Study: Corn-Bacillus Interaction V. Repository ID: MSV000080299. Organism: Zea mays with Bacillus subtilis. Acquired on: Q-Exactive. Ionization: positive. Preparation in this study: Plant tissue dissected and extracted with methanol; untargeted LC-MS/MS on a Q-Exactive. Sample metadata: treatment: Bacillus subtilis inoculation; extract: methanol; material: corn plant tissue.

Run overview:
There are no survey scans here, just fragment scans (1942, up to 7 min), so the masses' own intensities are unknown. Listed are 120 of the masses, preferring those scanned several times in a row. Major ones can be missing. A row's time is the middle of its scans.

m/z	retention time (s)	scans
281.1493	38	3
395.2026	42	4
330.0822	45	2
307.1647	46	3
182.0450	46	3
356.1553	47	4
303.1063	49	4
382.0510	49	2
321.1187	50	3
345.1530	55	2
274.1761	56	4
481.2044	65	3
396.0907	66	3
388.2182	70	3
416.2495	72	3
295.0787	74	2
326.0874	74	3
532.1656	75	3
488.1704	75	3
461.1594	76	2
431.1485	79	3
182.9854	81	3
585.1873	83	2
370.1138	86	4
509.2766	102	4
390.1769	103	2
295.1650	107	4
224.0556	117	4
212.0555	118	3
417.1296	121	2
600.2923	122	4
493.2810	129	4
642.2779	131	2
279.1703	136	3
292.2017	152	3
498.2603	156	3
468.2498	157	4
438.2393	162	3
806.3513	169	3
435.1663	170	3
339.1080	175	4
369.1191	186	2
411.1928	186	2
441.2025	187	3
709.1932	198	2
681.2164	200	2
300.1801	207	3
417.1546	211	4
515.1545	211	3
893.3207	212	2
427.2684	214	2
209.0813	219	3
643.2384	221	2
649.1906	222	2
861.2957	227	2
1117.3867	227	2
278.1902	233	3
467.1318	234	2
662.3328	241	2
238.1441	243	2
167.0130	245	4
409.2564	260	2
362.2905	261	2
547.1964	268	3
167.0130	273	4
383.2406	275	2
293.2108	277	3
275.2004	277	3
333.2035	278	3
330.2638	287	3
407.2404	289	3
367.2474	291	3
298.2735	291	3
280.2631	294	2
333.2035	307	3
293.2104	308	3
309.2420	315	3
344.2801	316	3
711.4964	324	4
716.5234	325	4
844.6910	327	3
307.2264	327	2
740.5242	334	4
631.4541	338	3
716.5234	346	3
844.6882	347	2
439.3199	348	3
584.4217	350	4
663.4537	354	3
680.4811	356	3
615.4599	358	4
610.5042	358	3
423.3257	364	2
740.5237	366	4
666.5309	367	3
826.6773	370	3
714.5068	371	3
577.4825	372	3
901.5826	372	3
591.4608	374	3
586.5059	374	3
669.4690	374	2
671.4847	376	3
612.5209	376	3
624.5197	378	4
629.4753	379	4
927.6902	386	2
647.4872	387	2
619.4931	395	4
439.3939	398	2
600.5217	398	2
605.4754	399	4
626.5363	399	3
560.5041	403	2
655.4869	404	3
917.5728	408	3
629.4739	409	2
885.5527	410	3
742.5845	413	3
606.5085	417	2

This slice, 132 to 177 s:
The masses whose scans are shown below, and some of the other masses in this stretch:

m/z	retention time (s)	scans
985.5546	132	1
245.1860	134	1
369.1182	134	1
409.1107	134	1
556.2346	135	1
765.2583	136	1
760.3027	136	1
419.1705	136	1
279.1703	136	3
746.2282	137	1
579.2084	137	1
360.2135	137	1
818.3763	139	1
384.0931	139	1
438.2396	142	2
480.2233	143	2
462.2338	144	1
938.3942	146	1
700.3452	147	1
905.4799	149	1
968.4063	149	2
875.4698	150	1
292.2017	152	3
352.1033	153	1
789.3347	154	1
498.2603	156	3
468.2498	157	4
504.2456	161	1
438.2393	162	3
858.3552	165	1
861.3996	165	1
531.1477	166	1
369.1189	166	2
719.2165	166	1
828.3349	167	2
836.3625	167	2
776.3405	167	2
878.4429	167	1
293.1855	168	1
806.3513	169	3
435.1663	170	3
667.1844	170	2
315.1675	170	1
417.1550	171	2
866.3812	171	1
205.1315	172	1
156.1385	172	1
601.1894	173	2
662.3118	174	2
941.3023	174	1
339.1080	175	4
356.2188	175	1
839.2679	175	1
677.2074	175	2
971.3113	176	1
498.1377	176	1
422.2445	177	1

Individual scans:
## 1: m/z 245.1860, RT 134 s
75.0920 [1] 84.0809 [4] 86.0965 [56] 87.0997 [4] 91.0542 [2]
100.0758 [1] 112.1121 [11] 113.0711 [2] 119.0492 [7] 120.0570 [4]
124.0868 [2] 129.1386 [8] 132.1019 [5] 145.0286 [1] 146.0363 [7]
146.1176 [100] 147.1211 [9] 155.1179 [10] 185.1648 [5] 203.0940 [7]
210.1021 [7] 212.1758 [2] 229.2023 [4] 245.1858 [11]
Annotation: Ion C12H25N2O3+, likely [M+H]+ of C12H24N2O3; structure open. Likely class: Carboxylic acids and derivatives.
Annotated peaks:
  84.0809 C5H10N+
  86.0965 C5H12N+
  112.1121 C7H14N+
  119.0492 C8H7O+
  129.1386 C7H17N2+
  132.1019 C6H14NO2+
  146.1176 C7H16NO2+ (loss of C5H9NO)
  155.1179 C8H15N2O+ (loss of C4H10O2)
  185.1648 C10H21N2O+ (loss of C2H4O2)
  245.1858 C12H25N2O3+ (precursor)

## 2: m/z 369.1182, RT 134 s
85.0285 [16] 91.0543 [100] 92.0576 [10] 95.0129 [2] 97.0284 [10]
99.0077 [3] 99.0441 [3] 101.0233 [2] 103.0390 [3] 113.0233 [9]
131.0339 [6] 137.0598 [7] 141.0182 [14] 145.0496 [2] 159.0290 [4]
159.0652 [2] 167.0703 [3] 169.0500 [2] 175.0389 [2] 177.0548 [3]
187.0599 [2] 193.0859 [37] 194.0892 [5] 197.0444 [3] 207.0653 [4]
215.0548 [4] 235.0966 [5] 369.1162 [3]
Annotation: Ion formula C17H21O9+; adduct and structure open. Likely class: Organooxygen compounds.
Annotated peaks:
  85.0285 C4H5O2+
  91.0543 C7H7+
  97.0284 C5H5O2+
  113.0233 C5H5O3+
  131.0339 C5H7O4+
  137.0598 C8H9O2+
  141.0182 C6H5O4+
  193.0859 C11H13O3+
  207.0653 C11H11O4+
  235.0966 C13H15O4+
  369.1162 C17H21O9+ (precursor)

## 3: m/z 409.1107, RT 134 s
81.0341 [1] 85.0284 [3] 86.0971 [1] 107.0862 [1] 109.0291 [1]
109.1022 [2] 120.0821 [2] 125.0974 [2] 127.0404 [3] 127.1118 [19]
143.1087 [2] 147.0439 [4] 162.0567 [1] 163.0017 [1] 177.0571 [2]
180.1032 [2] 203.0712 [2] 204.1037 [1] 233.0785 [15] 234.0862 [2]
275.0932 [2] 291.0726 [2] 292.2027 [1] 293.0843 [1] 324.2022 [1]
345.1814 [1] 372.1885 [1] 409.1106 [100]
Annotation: Ion C17H22NaO10+, likely [M+Na]+ of C17H22O10; structure open. Likely class: Organooxygen compounds. Another ion of the same compound would help confirm this.
Annotated peaks:
  81.0341 C5H5O+
  85.0284 C4H5O2+
  109.1022 C8H13+
  127.1118 C8H15O+
  147.0439 C9H7O2+
  203.0712 C12H11O3+
  233.0785 C11H14NaO4+
  275.0932 C15H15O5+
  291.0726 C11H15O9+
  293.0843 C9H18NaO9+
  409.1106 C17H22NaO10+ (precursor)

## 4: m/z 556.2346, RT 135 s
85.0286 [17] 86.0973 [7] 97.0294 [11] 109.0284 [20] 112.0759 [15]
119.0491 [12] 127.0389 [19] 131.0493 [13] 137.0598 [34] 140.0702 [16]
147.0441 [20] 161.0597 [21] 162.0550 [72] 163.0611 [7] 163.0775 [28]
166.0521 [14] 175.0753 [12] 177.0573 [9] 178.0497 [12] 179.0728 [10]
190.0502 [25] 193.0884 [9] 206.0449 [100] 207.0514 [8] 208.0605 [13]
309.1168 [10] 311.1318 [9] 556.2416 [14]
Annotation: By mass alone: 112.0759 C6H10NO+, 86.0973 C5H12N+, 85.0286 C4H5O2+.

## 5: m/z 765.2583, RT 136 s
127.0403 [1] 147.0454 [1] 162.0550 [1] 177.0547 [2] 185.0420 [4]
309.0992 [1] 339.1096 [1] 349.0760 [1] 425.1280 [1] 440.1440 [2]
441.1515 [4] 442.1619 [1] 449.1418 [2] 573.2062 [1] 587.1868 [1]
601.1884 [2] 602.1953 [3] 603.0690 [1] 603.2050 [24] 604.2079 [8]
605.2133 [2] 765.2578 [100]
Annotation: Putatively Eleutheroside E (C34H46O18, [M+Na]+): COc1cc(C2OCC3C(c4cc(OC)c(OC5OC(CO)C(O)C(O)C5O)c(OC)c4)OCC23)cc(OC)c1OC1OC(CO)C(O)C(O)C1O Isomers are not excluded. Belongs to Lignans, neolignans and related compounds / Lignan glycosides.
Annotated peaks:
  185.0420 C6H10NaO5+
  441.1515 C22H26NaO8+
  449.1418 C20H26NaO10+
  601.1884 C28H34NaO13+
  602.1953 C28H35NaO13+•
  603.2050 C28H36NaO13+
  765.2578 C34H46NaO18+ (precursor)

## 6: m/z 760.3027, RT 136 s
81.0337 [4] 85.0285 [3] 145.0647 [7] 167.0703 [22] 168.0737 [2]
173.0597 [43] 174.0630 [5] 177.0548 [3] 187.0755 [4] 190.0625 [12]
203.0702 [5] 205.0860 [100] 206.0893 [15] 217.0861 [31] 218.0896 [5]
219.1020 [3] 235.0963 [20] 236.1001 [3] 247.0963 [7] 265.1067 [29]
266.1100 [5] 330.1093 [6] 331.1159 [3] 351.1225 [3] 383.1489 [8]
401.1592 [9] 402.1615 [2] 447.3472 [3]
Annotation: Elutes with scan 5, and the two masses fit one molecule, C34H46O18, as [M+Na]+ there and [M+NH4]+ here. Level 2: Eleutheroside E | C34H46O18 | [M+NH4]+ | COc1cc(C2OCC3C(c4cc(OC)c(OC5OC(CO)C(O)C(O)C5O)c(OC)c4)OCC23)cc(OC)c1OC1OC(CO)C(O)C(O)C1O A positional isomer or stereoisomer could give the same spectrum. Belongs to Lignan glycosides.
Annotated peaks:
  81.0337 C5H5O+
  85.0285 C4H5O2+
  145.0647 C10H9O+
  167.0703 C9H11O3+
  173.0597 C11H9O2+
  187.0755 C12H11O2+
  190.0625 C11H10O3+•
  203.0702 C12H11O3+
  205.0860 C12H13O3+
  217.0861 C13H13O3+
  219.1020 C13H15O3+
  235.0963 C13H15O4+
  247.0963 C14H15O4+
  265.1067 C14H17O5+
  331.1159 C18H19O6+
  383.1489 C22H23O6+
  401.1592 C22H25O7+

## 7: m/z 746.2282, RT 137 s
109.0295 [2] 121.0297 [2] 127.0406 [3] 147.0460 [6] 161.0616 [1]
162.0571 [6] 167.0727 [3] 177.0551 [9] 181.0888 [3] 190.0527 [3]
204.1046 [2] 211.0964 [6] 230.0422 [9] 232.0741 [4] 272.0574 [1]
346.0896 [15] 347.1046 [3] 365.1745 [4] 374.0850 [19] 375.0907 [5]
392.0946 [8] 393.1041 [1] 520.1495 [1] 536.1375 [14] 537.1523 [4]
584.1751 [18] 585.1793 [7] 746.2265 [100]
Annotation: Ion C33H41NNaO17+, likely [M+Na]+ of C33H41NO17; structure open.
Annotated peaks:
  109.0295 C6H5O2+
  167.0727 C12H9N+•
  177.0551 C10H9O3+
  181.0888 C13H11N+•
  211.0964 C11H15O4+
  230.0422 C10H9NNaO4+
  232.0741 C14H11NNaO+
  346.0896 C15H17NNaO7+
  374.0850 C16H17NNaO8+
  392.0946 C16H19NNaO9+
  393.1041 C15H21O12+
  584.1751 C27H31NNaO12+
  746.2265 C33H41NNaO17+ (precursor)

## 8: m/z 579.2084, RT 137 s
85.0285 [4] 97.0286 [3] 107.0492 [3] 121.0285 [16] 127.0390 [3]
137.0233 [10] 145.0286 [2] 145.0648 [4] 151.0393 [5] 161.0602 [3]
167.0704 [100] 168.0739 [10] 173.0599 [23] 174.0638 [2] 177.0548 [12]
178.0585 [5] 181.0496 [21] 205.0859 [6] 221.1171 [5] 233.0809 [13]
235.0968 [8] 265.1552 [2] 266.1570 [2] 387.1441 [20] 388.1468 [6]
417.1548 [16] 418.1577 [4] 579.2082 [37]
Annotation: Ion formula C28H35O13+; adduct and structure open. Likely class: Lignan glycosides.
Possible structures for C28H36O14 [M+H-H2O]+ (probability):
  COc1cc(C2OCC3(OC4OC(CO)C(O)C(O)C4O)C(c4cc(OC)c(O)c(OC)c4)OCC23)cc(OC)c1O, p=15%
  other, p=85%
Annotated peaks:
  85.0285 C4H5O2+
  121.0285 C7H5O2+
  137.0233 C7H5O3+
  151.0393 C8H7O3+
  167.0704 C9H11O3+
  173.0599 C11H9O2+
  177.0548 C10H9O3+
  181.0496 C9H9O4+
  205.0859 C12H13O3+
  221.1171 C13H17O3+
  233.0809 C13H13O4+
  235.0968 C13H15O4+
  387.1441 C21H23O7+
  417.1548 C22H25O8+
  579.2082 C28H35O13+ (precursor)

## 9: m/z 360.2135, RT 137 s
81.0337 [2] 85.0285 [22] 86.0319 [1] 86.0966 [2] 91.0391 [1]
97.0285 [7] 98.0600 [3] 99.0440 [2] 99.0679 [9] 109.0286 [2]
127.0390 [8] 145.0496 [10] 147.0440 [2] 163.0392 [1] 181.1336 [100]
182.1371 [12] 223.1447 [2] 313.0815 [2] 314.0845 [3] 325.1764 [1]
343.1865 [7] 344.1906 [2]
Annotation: Tentative composition C16H30N3O6+.
Annotated peaks:
  85.0285 C4H5O2+
  97.0285 C5H5O2+
  127.0390 C6H7O3+
  145.0496 C6H9O4+
  181.1336 C10H17N2O+
  343.1865 C16H27N2O6+ (loss of NH3)

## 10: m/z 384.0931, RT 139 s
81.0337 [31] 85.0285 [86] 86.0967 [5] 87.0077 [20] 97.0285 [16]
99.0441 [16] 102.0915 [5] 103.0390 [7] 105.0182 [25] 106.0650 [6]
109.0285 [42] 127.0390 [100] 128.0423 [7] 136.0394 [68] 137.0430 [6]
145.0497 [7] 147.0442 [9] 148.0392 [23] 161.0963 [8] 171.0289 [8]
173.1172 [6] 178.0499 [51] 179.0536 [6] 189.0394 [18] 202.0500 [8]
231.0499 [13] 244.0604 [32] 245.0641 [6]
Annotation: Ion C16H18NO10+, likely [M+H]+ of C16H17NO10; structure open.
Possible structures for C16H17NO10 [M+H]+ (probability):
  O=C(O)CC(=O)OCC1OC(n2c(=O)oc3ccccc32)C(O)C(O)C1O (in silico), p=15%
  other, p=85%
Annotated peaks:
  81.0337 C5H5O+
  85.0285 C4H5O2+
  86.0967 C5H12N+
  87.0077 C3H3O3+
  97.0285 C5H5O2+
  99.0441 C5H7O2+
  102.0915 C5H12NO+
  103.0390 C4H7O3+
  105.0182 C3H5O4+
  106.0650 C7H8N+
  109.0285 C6H5O2+
  127.0390 C6H7O3+
  136.0394 C7H6NO2+
  145.0497 C6H9O4+
  147.0442 C9H7O2+
  148.0392 C8H6NO2+
  161.0963 C11H13O+
  171.0289 C7H7O5+
  178.0499 C9H8NO3+
  189.0394 C7H9O6+
  202.0500 C11H8NO3+
  231.0499 C9H11O7+
  244.0604 C13H10NO4+

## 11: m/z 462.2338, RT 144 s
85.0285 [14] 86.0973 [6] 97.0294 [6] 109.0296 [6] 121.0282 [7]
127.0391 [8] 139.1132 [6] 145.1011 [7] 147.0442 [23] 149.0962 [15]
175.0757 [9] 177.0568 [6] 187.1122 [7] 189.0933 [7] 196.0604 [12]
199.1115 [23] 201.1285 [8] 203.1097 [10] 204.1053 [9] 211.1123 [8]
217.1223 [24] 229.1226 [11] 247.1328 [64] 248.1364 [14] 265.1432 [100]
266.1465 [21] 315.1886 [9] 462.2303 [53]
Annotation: By mass alone: 145.1011 C11H13+, 86.0973 C5H12N+, 85.0285 C4H5O2+.

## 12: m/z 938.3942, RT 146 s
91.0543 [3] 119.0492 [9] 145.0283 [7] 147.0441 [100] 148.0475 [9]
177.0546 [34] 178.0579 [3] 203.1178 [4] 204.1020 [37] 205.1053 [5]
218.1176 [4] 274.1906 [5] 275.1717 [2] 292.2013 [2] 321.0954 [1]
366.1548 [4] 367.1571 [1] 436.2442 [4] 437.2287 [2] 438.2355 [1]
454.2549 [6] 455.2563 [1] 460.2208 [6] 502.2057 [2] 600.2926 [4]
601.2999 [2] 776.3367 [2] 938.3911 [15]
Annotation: Tentative composition C47H60N3O17+.
Annotated peaks:
  119.0492 C8H7O+
  145.0283 C9H5O2+
  147.0441 C9H7O2+
  177.0546 C10H9O3+
  203.1178 C12H15N2O+
  204.1020 C12H14NO2+
  274.1906 C16H24N3O+
  366.1548 C18H24NO7+
  938.3911 C47H60N3O17+ (precursor)

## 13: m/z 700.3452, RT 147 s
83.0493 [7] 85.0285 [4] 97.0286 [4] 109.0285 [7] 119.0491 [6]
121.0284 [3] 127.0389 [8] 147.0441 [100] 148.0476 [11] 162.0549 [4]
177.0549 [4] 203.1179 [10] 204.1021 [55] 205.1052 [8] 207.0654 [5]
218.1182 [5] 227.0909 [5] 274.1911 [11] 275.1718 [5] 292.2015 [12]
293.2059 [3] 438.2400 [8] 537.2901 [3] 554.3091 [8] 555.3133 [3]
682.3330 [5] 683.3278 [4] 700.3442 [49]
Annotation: Candidate ion formulas, none certain: C36H50N3O11+, score 0.13.

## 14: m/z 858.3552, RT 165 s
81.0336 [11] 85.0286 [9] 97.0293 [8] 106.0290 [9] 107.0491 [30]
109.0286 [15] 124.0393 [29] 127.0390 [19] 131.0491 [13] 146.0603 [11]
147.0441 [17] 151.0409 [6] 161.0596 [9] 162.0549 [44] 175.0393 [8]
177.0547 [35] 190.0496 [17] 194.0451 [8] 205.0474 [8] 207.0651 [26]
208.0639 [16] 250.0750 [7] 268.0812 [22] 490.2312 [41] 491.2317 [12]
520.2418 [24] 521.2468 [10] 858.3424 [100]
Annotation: By mass alone: 97.0293 C5H5O2+, 85.0286 C4H5O2+.

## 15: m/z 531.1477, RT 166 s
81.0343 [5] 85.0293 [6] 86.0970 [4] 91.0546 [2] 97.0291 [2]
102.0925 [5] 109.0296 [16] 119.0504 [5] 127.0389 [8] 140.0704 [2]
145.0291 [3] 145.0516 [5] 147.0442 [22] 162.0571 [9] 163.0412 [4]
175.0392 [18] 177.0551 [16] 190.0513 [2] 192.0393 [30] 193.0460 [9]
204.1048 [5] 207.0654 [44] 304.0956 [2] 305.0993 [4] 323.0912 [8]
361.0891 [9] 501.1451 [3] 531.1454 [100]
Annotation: Ion C24H28NaO12+, likely [M+Na]+ of C24H28O12; structure open.
Annotated peaks:
  81.0343 C5H5O+
  85.0293 C4H5O2+
  91.0546 C7H7+
  97.0291 C5H5O2+
  127.0389 C6H7O3+
  145.0291 C9H5O2+
  147.0442 C9H7O2+
  175.0392 C10H7O3+
  177.0551 C10H9O3+
  192.0393 C8H9NaO4+•
  207.0654 C11H11O4+
  305.0993 C14H18NaO6+
  323.0912 C19H15O5+
  361.0891 C16H18NaO8+
  531.1454 C24H28NaO12+ (precursor)

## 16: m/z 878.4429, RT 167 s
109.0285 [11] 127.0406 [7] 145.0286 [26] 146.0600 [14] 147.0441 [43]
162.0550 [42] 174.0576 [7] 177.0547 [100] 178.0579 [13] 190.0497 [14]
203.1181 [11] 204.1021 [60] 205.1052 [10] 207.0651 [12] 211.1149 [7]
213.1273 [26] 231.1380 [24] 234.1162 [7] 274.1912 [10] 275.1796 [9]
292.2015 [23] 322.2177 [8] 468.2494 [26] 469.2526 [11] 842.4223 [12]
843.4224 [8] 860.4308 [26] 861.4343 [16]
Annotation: Mass differences fit H2O to 860.4308, 2 H2O to 842.4223.

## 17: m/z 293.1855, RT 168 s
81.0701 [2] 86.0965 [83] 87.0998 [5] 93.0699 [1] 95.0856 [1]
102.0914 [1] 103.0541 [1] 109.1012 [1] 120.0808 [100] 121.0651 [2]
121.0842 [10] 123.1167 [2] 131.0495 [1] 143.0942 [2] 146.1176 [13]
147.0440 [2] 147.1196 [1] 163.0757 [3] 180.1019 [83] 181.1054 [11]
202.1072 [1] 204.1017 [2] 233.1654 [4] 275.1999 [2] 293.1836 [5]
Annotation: Tentatively COC(=O)C(Cc1ccccc1)NC(=O)C(N)CC(C)C or a related isomer (C16H24N2O3, [M+H]+). Likely class: Carboxylic acids and derivatives.
Annotated peaks:
  86.0965 C5H12N+
  120.0808 C8H10N+
  146.1176 C7H16NO2+
  180.1019 C10H14NO2+
  293.1836 C16H25N2O3+ (precursor)

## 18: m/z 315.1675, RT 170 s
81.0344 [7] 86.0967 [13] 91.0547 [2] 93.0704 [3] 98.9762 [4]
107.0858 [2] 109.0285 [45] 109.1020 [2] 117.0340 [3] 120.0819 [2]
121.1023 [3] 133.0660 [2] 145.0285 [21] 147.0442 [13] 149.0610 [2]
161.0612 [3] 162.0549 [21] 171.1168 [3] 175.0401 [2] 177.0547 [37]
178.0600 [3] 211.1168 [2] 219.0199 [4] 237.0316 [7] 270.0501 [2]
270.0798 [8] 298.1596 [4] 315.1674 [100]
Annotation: Comes out with scan 17, and the two masses fit one molecule, C16H24N2O3, as [M+H]+ there and [M+Na]+ here. That would make the ion C16H24N2NaO3+.
Annotated peaks:
  81.0344 C5H5O+
  86.0967 C5H12N+
  91.0547 C7H7+
  93.0704 C7H9+
  107.0858 C8H11+
  109.0285 C6H5O2+
  109.1020 C8H13+
  117.0340 C8H5O+
  145.0285 C9H5O2+
  147.0442 C9H7O2+
  162.0549 C9H8NO2+
  171.1168 C13H15+
  177.0547 C10H9O3+
  315.1674 C16H24N2NaO3+ (precursor)

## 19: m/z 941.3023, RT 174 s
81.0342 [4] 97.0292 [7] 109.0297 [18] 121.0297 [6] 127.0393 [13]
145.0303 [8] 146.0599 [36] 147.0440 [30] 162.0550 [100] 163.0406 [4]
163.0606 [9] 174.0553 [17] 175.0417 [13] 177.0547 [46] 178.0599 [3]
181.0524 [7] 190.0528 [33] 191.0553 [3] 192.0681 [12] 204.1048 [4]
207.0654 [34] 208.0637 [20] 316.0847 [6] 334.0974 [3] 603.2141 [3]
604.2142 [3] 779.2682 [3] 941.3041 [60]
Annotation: By mass alone: 127.0393 C6H7O3+, 97.0292 C5H5O2+.

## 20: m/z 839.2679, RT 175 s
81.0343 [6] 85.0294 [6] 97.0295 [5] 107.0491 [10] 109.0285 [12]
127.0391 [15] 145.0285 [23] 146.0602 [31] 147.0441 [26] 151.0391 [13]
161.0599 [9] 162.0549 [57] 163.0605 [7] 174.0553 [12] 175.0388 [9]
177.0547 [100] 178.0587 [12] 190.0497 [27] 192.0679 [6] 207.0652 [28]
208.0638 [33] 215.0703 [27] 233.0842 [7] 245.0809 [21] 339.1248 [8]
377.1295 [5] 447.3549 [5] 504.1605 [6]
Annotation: By mass alone: 85.0294 C4H5O2+, 81.0343 C5H5O+.

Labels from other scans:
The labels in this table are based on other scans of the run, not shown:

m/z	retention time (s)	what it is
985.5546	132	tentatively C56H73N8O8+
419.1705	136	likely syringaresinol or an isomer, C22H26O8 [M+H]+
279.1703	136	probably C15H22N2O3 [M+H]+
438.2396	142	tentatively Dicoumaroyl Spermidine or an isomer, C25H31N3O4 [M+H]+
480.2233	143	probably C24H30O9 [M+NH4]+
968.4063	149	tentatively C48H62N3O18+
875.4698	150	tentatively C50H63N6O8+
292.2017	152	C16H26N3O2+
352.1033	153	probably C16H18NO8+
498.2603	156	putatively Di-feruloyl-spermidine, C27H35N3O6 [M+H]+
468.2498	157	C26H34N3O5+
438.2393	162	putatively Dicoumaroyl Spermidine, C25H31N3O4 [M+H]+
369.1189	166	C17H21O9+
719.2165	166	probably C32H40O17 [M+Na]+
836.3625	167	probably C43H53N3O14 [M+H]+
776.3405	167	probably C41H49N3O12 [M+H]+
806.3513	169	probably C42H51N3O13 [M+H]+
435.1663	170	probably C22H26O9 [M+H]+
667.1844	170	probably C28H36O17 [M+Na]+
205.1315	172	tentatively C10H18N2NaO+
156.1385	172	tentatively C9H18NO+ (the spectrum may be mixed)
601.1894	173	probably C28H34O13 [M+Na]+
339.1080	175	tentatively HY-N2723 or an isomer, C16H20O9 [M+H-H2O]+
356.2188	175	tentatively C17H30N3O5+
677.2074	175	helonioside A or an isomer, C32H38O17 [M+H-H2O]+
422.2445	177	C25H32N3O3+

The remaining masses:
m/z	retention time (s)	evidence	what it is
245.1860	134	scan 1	probably C12H24N2O3 [M+H]+
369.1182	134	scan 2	C17H21O9+
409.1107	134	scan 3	probably C17H22O10 [M+Na]+
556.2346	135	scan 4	unlabelled
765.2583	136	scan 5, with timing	probably [M+Na]+ of the molecule that gives 760.3027 (putatively Eleutheroside E or an isomer)
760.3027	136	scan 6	putatively Eleutheroside E or an isomer, C34H46O18 [M+NH4]+
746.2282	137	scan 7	probably C33H41NO17 [M+Na]+
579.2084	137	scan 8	C28H35O13+
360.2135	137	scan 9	tentatively C16H30N3O6+
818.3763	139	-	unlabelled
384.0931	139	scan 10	probably C16H17NO10 [M+H]+
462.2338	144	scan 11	unlabelled
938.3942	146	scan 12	tentatively C47H60N3O17+
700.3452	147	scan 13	unlabelled
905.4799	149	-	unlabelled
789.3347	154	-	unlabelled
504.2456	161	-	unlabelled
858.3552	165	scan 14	unlabelled
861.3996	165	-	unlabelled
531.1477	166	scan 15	probably C24H28O12 [M+Na]+
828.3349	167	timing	probably [M+Na]+ of the molecule that gives 806.3513 (C42H51N3O13)
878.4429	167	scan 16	unlabelled
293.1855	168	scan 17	tentatively COC(=O)C(Cc1ccccc1)NC(=O)C(N)CC(C)C or an isomer, C16H24N2O3 [M+H]+
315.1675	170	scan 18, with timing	probably [M+Na]+ of the molecule that gives 293.1855 (tentatively COC(=O)C(Cc1ccccc1)NC(=O)C(N)CC(C)C or an isomer)
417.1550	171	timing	probably [M+H-H2O]+ of the molecule that gives 435.1663 (C22H26O9)
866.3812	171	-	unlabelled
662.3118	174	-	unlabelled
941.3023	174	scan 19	unlabelled
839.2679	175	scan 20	unlabelled
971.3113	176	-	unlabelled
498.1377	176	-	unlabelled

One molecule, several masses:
- At 136 s, 2 masses probably come from one molecule, putatively Eleutheroside E or an isomer (C34H46O18): 760.3027 [M+NH4]+ and 765.2583 [M+Na]+.
- At 168 s, 2 masses probably come from one molecule, tentatively COC(=O)C(Cc1ccccc1)NC(=O)C(N)CC(C)C or an isomer (C16H24N2O3): 293.1855 [M+H]+ and 315.1675 [M+Na]+.
- At 169 s, 2 masses probably come from one molecule, C42H51N3O13: 806.3513 [M+H]+ and 828.3349 [M+Na]+.
- At 170 s, 2 masses probably come from one molecule, C22H26O9: 435.1663 [M+H]+ and 417.1550 [M+H-H2O]+.